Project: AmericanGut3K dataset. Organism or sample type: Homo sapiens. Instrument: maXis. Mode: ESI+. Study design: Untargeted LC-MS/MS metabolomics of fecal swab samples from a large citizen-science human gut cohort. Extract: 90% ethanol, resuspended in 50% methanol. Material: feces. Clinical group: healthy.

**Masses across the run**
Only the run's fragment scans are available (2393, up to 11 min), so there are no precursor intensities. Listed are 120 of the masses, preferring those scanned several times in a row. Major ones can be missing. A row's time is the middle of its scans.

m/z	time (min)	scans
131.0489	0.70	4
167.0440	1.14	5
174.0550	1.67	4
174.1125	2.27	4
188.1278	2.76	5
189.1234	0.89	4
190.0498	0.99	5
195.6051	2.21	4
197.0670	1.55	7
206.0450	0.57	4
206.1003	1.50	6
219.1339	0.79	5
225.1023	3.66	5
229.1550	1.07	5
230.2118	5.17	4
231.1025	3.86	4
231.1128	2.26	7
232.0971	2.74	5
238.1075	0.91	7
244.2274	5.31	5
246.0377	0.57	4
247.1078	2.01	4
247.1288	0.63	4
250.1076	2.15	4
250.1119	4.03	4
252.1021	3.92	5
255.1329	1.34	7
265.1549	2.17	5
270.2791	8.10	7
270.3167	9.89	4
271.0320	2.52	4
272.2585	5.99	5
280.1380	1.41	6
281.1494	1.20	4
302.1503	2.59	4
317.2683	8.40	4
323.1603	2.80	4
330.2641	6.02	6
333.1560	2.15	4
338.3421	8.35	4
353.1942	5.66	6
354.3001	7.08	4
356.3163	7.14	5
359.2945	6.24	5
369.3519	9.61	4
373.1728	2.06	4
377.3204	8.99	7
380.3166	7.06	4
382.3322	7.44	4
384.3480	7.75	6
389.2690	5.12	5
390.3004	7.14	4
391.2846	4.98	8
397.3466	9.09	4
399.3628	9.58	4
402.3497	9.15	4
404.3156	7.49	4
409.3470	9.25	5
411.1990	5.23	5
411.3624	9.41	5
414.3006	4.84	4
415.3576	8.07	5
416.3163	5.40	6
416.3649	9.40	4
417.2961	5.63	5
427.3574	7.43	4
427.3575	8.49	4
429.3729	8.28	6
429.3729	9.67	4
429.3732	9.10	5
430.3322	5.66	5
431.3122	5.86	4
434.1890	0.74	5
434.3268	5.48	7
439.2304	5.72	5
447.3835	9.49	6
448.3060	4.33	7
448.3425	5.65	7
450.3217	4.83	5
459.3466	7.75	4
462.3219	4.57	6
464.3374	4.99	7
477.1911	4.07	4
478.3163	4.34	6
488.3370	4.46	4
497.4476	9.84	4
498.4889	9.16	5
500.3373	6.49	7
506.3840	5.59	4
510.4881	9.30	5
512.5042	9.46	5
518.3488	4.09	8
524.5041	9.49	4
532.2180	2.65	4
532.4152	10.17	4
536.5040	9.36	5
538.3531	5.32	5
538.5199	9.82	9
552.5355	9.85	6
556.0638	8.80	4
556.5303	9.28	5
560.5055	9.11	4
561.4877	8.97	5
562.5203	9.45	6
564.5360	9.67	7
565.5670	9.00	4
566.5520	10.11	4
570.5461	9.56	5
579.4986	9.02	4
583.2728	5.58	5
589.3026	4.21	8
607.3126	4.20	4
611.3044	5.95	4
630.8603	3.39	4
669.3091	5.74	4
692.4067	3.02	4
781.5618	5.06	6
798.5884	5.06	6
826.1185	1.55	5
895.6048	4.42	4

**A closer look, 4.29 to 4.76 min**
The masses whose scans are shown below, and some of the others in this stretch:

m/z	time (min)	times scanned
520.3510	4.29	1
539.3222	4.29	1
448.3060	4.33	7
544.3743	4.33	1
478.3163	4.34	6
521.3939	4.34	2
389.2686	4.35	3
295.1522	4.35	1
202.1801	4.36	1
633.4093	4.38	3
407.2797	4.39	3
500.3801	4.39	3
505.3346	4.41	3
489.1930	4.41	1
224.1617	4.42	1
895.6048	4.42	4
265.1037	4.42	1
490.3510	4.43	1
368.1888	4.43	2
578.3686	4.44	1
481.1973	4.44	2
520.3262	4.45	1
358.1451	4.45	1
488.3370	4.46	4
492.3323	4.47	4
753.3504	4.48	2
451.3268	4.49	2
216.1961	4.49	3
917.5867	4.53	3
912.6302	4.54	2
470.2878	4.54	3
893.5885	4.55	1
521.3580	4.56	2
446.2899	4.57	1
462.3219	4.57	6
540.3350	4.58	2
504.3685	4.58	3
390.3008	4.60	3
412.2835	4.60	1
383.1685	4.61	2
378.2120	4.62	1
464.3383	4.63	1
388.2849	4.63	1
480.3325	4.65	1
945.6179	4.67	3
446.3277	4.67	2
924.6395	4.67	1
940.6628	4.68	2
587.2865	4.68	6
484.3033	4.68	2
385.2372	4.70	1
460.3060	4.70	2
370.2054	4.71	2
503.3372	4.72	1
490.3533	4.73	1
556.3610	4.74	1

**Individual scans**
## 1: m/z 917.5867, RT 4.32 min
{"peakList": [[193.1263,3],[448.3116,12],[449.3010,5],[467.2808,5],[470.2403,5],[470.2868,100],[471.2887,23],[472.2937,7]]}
Tentative composition C52H82N2NaO10+. (p = 0.72).
Fragment ions:
- 470.2868 = C26H41NNaO5+
- 448.3116 = C34H40+•

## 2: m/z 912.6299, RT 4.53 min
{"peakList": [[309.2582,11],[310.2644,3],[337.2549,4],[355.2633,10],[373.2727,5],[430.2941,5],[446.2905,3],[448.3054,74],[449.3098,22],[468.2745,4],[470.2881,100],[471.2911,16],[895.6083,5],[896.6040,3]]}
Tentative composition C52H86N3O10+. This ion alone may not settle the call. (p = 0.84).
Fragment ions:
- 470.2881 = C28H40NO5+
- 468.2745 = C28H38NO5+
- 448.3054 = C26H42NO5+
- 430.2941 = C26H40NO4+
- 373.2727 = C24H37O3+
- 355.2633 = C24H35O2+

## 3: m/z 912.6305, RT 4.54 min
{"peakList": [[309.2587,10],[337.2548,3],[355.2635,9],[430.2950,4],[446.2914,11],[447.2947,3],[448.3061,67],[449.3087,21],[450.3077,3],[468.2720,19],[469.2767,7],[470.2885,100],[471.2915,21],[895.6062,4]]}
Ion C52H86N3O10+, likely [2M+NH4]+ of C26H41NO5; structure open. (p = 0.90). Class: Steroids and steroid derivatives. This ion alone may not settle the call.
Fragment ions:
- 470.2885 = C28H40NO5+
- 468.2720 = C28H38NO5+
- 448.3061 = C26H42NO5+
- 446.2914 = C29H38N2O2+•
- 355.2635 = C24H35O2+

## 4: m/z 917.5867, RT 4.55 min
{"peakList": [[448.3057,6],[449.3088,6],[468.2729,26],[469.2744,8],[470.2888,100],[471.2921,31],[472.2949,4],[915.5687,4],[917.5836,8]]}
Appears at about the same time as scan 3, and the two masses fit one molecule, C26H41NO5, as [2M+NH4]+ there and [2M+Na]+ here. So this ion is probably C52H82N2NaO10+.
Fragment ions:
- 917.5836 = C52H82N2NaO10+ (precursor)
- 470.2888 = C28H40NO5+
- 468.2729 = C28H38NO5+
- 449.3088 = C23H45O8+
- 448.3057 = C26H42NO5+

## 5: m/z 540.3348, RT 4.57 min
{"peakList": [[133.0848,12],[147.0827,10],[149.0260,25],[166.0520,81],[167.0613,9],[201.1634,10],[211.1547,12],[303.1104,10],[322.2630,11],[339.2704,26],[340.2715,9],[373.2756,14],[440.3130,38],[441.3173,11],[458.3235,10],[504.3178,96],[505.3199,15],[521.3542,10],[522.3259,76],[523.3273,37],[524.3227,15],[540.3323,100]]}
Ion C29H50NO6S+, likely [M+H]+ of C29H49NO6S; structure open.

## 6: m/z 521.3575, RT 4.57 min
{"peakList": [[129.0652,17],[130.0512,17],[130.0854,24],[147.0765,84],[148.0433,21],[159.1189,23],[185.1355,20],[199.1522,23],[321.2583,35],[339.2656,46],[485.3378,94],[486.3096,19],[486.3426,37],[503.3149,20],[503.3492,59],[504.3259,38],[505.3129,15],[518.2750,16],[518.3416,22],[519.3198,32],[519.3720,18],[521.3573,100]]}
Tentatively Gln-DCA, CC(CCC(=O)NC(CCC(N)=O)C(=O)O)C1CCC2C3CCC4CC(O)CCC4(C)C3CC(O)C12C or a related isomer (C29H48N2O6, [M+H]+).

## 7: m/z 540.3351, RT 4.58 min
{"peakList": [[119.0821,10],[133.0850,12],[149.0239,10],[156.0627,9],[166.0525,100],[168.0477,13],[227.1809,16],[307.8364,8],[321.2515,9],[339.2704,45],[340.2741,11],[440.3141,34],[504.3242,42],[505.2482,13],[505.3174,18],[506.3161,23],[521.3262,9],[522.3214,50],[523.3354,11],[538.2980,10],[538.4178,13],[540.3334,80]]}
Composition C29H50NO6S+; not identified further.

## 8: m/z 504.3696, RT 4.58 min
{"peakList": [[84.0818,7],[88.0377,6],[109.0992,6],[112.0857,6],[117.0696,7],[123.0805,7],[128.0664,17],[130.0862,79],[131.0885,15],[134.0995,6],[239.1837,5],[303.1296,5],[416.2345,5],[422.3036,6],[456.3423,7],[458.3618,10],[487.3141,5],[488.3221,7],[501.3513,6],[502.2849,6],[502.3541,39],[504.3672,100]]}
Tentative composition C30H50NO5+. This scan alone may not settle the call. (p = 0.79).
Fragment ions:
- 504.3672 = C30H50NO5+ (precursor)
- 458.3618 = C29H48NO3+ (loss of CH2O2)
- 422.3036 = C28H40NO2+
- 130.0862 = C6H12NO2+
- 123.0805 = C8H11O+
- 117.0696 = C9H9+

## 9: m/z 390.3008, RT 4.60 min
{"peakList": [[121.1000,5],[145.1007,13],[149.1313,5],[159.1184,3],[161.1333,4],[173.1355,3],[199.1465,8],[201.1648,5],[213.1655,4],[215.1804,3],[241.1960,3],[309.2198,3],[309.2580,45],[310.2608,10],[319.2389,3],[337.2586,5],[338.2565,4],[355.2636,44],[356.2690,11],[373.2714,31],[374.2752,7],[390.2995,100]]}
Tentative composition C24H40NO3+. This scan alone may not settle the call. (p = 0.87).
Fragment ions:
- 390.2995 = C24H40NO3+ (precursor)
- 355.2636 = C24H35O2+ (loss of H2O + NH3)
- 309.2580 = C23H33+
- 309.2198 = C22H29O+
- 149.1313 = C11H17+
- 145.1007 = C11H13+
- 121.1000 = C9H13+

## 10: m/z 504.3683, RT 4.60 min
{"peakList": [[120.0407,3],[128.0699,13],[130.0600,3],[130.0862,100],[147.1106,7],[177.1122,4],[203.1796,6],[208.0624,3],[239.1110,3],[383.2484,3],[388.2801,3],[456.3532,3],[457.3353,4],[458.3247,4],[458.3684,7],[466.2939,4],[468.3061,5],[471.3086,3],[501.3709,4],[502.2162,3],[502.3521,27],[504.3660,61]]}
Tentative composition C30H50NO5+. (p = 0.80). Class: Steroids and steroid derivatives.
Fragment ions:
- 504.3660 = C30H50NO5+ (precursor)
- 203.1796 = C15H23+
- 130.0862 = C6H12NO2+
- 128.0699 = C6H10NO2+

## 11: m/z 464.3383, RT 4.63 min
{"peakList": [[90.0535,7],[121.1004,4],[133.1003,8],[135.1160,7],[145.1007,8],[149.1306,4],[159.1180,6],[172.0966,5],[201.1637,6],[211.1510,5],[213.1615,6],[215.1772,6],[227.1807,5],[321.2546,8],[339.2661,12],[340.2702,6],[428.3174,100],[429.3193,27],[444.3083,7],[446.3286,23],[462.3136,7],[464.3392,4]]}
Tentative composition C27H46NO5+. This ion alone may not settle the call.

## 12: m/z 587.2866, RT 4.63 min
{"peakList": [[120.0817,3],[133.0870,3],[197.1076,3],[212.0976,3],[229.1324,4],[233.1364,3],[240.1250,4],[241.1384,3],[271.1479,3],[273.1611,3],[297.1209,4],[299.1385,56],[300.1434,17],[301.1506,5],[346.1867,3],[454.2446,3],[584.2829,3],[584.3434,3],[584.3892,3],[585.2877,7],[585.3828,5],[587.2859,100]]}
Ion C33H39N4O6+, likely [M+H]+ of C33H38N4O6; structure open. (p = 0.76). Class: Tetrapyrroles and derivatives.
Fragment ions:
- 587.2859 = C33H39N4O6+ (precursor)
- 301.1506 = C12H21N4O5+
- 299.1385 = C17H19N2O3+
- 271.1479 = C21H19+
- 241.1384 = C8H21N2O6+
- 229.1324 = C14H17N2O+
- 197.1076 = C13H13N2+
Candidates for C33H38N4O6 [M+H]+, with the chance of each:
- 14% CC=C1C(=Cc2[nH]c(C=c3[nH]c(=CC4=NC(=O)C(CC)=C4C)c(C)c3CCC(=O)O)c(CCC(=O)O)c2C)N=C(O)C1C
- 8% C=Cc1c(CC2=NC(=O)C(CCC(=O)O)=C2C)[nH]c(Cc2[nH]c(CC3=NC(=O)C(CCC(=O)O)=C3C)c(C)c2CC)c1C
- 4% C=CC1=C(C)C(=Cc2[nH]c(Cc3[nH]c(C=C4NC(=O)C(C=C)=C4C)c(C)c3CCC(O)O)c(CCC(=O)O)c2C)NC1=O
- 4% C=CC1=C(C)C(Cc2[nH]c(Cc3[nH]c(C=C4NC(=O)C(C)C4C=C)c(C)c3CCC(=O)O)c(CCC(=O)O)c2C)=NC1=O
- 70% none of these

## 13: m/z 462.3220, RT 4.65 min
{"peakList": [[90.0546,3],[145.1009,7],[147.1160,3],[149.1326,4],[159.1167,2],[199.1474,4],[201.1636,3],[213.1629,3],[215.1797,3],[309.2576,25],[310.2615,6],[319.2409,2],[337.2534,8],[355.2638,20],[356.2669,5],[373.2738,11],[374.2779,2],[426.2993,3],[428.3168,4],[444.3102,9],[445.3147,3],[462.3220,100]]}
Ion C27H44NO5+, likely [M+H]+ of C27H43NO5; structure open. (p = 0.82). Class: Steroids and steroid derivatives. This scan alone may not settle the call.
Fragment ions:
- 462.3220 = C27H44NO5+ (precursor)
- 444.3102 = C27H42NO4+ (loss of H2O)
- 426.2993 = C27H40NO3+ (loss of 2 H2O)
- 373.2738 = C24H37O3+ (loss of C3H7NO2)
- 319.2409 = C24H31+
- 309.2576 = C23H33+
- 215.1797 = C16H23+
- 213.1629 = C16H21+
- 201.1636 = C15H21+
- 199.1474 = C15H19+
- 159.1167 = C12H15+
- 149.1326 = C11H17+
- 147.1160 = C11H15+
- 145.1009 = C11H13+
- 90.0546 = C3H8NO2+

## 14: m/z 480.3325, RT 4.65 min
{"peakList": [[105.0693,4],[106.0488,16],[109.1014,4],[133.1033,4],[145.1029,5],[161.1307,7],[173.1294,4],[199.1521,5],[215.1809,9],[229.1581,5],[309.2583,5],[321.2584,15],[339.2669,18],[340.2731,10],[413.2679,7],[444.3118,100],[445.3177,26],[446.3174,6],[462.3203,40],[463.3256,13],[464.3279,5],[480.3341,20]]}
Composition C27H46NO6+; not identified further.

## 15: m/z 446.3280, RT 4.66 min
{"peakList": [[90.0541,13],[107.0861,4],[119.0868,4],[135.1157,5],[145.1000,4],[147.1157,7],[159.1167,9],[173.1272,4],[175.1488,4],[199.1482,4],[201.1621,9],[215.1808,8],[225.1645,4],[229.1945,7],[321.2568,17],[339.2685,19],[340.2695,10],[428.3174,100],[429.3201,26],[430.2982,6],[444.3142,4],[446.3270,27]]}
Composition C27H44NO4+; not identified further. This scan alone may not settle the call.

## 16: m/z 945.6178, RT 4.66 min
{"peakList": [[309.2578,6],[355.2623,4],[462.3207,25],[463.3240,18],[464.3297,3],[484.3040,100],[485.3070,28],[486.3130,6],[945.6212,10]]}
Ion C54H86N2NaO10+, likely [2M+Na]+ of C27H43NO5; structure open. (p = 0.76). Class: Steroids and steroid derivatives. This ion alone may not settle the call.
Fragment ions:
- 945.6212 = C54H86N2NaO10+ (precursor)
- 463.3240 = C24H47O8+
- 462.3207 = C27H44NO5+
- 309.2578 = C23H33+

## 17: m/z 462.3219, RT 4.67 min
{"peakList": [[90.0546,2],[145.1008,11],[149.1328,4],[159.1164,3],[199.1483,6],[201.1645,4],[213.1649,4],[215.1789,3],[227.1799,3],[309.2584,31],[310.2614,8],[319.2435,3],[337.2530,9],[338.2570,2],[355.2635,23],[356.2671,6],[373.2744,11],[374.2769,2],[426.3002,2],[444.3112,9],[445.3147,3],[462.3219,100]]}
Ion C27H44NO5+, likely [M+H]+ of C27H43NO5; structure open. (p = 0.90). Class: Steroids and steroid derivatives.
Fragment ions:
- 462.3219 = C27H44NO5+ (precursor)
- 444.3112 = C27H42NO4+ (loss of H2O)
- 426.3002 = C27H40NO3+ (loss of 2 H2O)
- 373.2744 = C27H35N+•
- 355.2635 = C24H35O2+
- 337.2530 = C24H33O+
- 227.1799 = C17H23+
- 215.1789 = C16H23+
- 199.1483 = C15H19+
- 159.1164 = C12H15+
- 149.1328 = C11H17+
- 145.1008 = C11H13+
- 90.0546 = C3H8NO2+

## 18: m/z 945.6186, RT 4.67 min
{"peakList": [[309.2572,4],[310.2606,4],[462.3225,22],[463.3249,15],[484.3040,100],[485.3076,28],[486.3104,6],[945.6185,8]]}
Ion C54H86N2NaO10+, likely [2M+Na]+ of C27H43NO5; structure open. (p = 0.84). Class: Steroids and steroid derivatives. This ion alone may not settle the call.
Fragment ions:
- 945.6185 = C54H86N2NaO10+ (precursor)
- 484.3040 = C29H42NO5+
- 463.3249 = C24H47O8+
- 462.3225 = C30H42N2O2+•

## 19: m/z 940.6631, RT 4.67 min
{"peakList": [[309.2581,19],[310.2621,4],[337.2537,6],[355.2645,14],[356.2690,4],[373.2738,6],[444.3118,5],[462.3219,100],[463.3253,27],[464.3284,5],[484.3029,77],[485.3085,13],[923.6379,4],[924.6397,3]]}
Appears at about the same time as scan 16, and together they fit one molecule, C27H43NO5, as [2M+Na]+ there and [2M+NH4]+ here. The ion is then C54H90N3O10+.
Fragment ions:
- 484.3029 = C26H44O8+•
- 462.3219 = C27H44NO5+
- 373.2738 = C24H37O3+

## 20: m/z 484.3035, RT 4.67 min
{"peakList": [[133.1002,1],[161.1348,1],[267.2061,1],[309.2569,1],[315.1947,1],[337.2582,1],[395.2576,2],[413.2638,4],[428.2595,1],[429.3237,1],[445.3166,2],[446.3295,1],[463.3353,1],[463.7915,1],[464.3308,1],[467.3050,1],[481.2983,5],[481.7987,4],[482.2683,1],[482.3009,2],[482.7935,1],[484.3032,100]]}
Comes out with scan 16, and the two masses fit one molecule, C27H43NO5, as [2M+Na]+ there and [M+Na]+ here. So this ion is probably C27H43NNaO5+.

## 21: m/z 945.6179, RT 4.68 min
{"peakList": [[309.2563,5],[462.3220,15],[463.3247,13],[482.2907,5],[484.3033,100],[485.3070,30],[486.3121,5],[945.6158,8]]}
Ion C54H86N2NaO10+, likely [2M+Na]+ of C27H43NO5; structure open. (p = 0.75). Class: Steroids and steroid derivatives. This ion alone may not settle the call.
Fragment ions:
- 945.6158 = C54H86N2NaO10+ (precursor)
- 482.2907 = C29H40NO5+
- 463.3247 = C24H47O8+
- 462.3220 = C27H44NO5+
- 309.2563 = C23H33+

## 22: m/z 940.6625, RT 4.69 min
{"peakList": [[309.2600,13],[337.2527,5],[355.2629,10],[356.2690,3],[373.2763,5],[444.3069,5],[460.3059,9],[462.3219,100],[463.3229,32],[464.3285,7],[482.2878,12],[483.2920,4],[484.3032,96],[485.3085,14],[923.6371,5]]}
Appears at about the same time as scan 16, and together they fit one molecule, C27H43NO5, as [2M+Na]+ there and [2M+NH4]+ here. The ion is then C54H90N3O10+.
Fragment ions:
- 484.3032 = C29H42NO5+
- 482.2878 = C29H40NO5+
- 462.3219 = C27H44NO5+
- 460.3059 = C27H42NO5+
- 444.3069 = C22H42N3O6+
- 355.2629 = C24H35O2+
- 337.2527 = C24H33O+

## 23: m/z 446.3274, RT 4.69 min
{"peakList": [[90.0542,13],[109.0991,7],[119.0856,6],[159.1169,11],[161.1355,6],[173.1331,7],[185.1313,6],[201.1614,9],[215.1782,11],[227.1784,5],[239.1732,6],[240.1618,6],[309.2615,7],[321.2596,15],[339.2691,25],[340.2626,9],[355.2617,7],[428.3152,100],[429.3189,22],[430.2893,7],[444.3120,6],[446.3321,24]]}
Composition C27H44NO4+; not identified further. (p = 0.99). Class: Steroids and steroid derivatives.
Fragment ions:
- 428.3152 = C27H42NO3+ (loss of H2O)
- 355.2617 = C24H35O2+ (loss of C3H9NO2)
- 340.2626 = C23H34NO+
- 227.1784 = C17H23+
- 215.1782 = C16H23+
- 185.1313 = C14H17+
- 173.1331 = C13H17+
- 159.1169 = C12H15+
- 119.0856 = C9H11+
- 90.0542 = C3H8NO2+

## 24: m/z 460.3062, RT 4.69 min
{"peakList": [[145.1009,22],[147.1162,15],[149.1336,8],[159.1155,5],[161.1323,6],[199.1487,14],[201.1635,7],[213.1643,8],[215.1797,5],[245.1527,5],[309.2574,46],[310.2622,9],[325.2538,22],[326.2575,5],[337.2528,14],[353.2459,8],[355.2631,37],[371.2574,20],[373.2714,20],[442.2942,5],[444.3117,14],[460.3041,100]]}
Tentative composition C27H42NO5+. (p = 0.53). Class: Steroids and steroid derivatives. Possibly formed in the source.
Fragment ions:
- 460.3041 = C27H42NO5+ (precursor)
- 442.2942 = C27H40NO4+ (loss of H2O)
- 371.2574 = C24H35O3+ (loss of C3H7NO2)
- 355.2631 = C24H35O2+
- 353.2459 = C24H33O2+
- 337.2528 = C24H33O+
- 309.2574 = C23H33+
- 245.1527 = C16H21O2+
- 215.1797 = C16H23+
- 201.1635 = C15H21+
- 199.1487 = C15H19+
- 161.1323 = C12H17+
- 159.1155 = C12H15+
- 147.1162 = C11H15+
- 145.1009 = C11H13+

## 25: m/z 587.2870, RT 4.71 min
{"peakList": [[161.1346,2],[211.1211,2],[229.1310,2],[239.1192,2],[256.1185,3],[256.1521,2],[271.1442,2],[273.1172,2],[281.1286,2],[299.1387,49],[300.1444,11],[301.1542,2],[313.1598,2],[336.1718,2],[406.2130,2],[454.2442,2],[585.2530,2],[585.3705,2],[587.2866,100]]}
Composition C33H39N4O6+; not identified further. (p = 0.94). Class: Tetrapyrroles and derivatives.
Fragment ions:
- 587.2866 = C33H39N4O6+ (precursor)
- 301.1542 = C17H21N2O3+
- 299.1387 = C17H19N2O3+
- 271.1442 = C16H19N2O2+
Candidates for C33H38N4O6 [M+H]+, with the chance of each:
- 15% CC=C1C(=Cc2[nH]c(C=c3[nH]c(=CC4=NC(=O)C(CC)=C4C)c(C)c3CCC(=O)O)c(CCC(=O)O)c2C)N=C(O)C1C
- 4% C=Cc1c(CC2=NC(=O)C(CCC(=O)O)=C2C)[nH]c(Cc2[nH]c(CC3=NC(=O)C(CCC(=O)O)=C3C)c(C)c2CC)c1C
- 3% C=CC1=C(C)C(Cc2[nH]c(Cc3[nH]c(C=C4NC(=O)C(C)C4C=C)c(C)c3CCC(=O)O)c(CCC(=O)O)c2C)=NC1=O
- 78% none of these

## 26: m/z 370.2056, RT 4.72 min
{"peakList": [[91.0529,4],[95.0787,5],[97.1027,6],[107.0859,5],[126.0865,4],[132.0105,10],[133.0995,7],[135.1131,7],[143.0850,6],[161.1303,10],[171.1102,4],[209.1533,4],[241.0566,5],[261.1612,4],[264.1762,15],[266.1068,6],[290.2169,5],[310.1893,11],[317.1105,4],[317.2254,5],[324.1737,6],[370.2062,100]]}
Fragments with one fitting formula: 143.0850 C11H11+, 135.1131 C5H15N2O2+. No confident formula. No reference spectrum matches.

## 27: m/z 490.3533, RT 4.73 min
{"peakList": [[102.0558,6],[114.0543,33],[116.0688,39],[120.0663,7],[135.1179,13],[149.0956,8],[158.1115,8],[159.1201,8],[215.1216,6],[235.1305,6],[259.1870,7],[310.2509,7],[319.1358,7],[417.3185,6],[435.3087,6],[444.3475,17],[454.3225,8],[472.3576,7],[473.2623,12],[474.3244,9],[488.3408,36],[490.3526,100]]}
Tentative composition C29H48NO5+.

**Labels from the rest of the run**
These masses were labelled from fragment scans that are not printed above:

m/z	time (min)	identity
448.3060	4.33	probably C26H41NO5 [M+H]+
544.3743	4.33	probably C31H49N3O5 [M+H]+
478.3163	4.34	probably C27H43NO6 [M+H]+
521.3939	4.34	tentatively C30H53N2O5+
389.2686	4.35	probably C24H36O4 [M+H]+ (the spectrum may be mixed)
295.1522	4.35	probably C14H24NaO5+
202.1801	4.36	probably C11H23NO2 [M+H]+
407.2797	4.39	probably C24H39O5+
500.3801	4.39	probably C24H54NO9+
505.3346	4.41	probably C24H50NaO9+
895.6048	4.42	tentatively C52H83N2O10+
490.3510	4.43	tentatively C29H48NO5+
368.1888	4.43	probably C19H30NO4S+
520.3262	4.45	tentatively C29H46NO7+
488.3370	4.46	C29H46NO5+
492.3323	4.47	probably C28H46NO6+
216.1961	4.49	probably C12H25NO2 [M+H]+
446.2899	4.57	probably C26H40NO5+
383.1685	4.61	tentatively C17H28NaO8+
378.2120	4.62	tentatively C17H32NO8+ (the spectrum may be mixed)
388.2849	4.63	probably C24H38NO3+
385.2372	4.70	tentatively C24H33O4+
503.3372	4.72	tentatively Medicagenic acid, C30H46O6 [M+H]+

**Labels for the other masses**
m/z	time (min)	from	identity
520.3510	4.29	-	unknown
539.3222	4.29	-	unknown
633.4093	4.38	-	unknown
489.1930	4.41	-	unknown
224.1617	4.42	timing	probably [M+Na]+ of the molecule that gives 202.1801 (C11H23NO2)
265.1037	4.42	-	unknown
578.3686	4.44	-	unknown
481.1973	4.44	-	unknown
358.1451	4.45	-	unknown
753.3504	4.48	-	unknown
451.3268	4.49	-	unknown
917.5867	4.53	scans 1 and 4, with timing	probably [2M+Na]+ of the molecule that gives 912.6302 (C26H41NO5)
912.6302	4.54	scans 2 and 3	probably C26H41NO5 [2M+NH4]+
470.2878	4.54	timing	probably [M+Na]+ of the molecule that gives 912.6302 (C26H41NO5)
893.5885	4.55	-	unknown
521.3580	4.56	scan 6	tentatively Gln-DCA or an isomer, C29H48N2O6 [M+H]+
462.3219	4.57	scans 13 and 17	probably C27H43NO5 [M+H]+
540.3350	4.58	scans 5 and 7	probably C29H49NO6S [M+H]+
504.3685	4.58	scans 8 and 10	tentatively C30H50NO5+
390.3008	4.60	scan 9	tentatively C24H40NO3+
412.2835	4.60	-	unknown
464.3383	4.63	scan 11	tentatively C27H46NO5+
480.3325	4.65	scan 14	probably C27H46NO6+
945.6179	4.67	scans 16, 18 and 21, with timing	probably [2M+Na]+ of the molecule that gives 940.6628 (C27H43NO5)
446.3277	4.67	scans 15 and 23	probably C27H44NO4+
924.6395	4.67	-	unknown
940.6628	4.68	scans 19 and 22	probably C27H43NO5 [2M+NH4]+
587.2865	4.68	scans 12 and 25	probably C33H38N4O6 [M+H]+
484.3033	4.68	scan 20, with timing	probably [M+Na]+ of the molecule that gives 940.6628 (C27H43NO5)
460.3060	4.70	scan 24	tentatively C27H42NO5+
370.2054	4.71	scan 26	unknown
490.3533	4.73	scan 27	tentatively C29H48NO5+
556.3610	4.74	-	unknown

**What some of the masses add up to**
- At 4.36 min, 2 masses probably come from one molecule, C11H23NO2: 202.1801 [M+H]+ and 224.1617 [M+Na]+.
- At 4.54 min, 3 masses probably come from one molecule, C26H41NO5: 912.6302 [2M+NH4]+, 470.2878 [M+Na]+ and 917.5867 [2M+Na]+.
- At 4.68 min, 3 masses probably come from one molecule, C27H43NO5: 940.6628 [2M+NH4]+, 484.3033 [M+Na]+ and 945.6179 [2M+Na]+.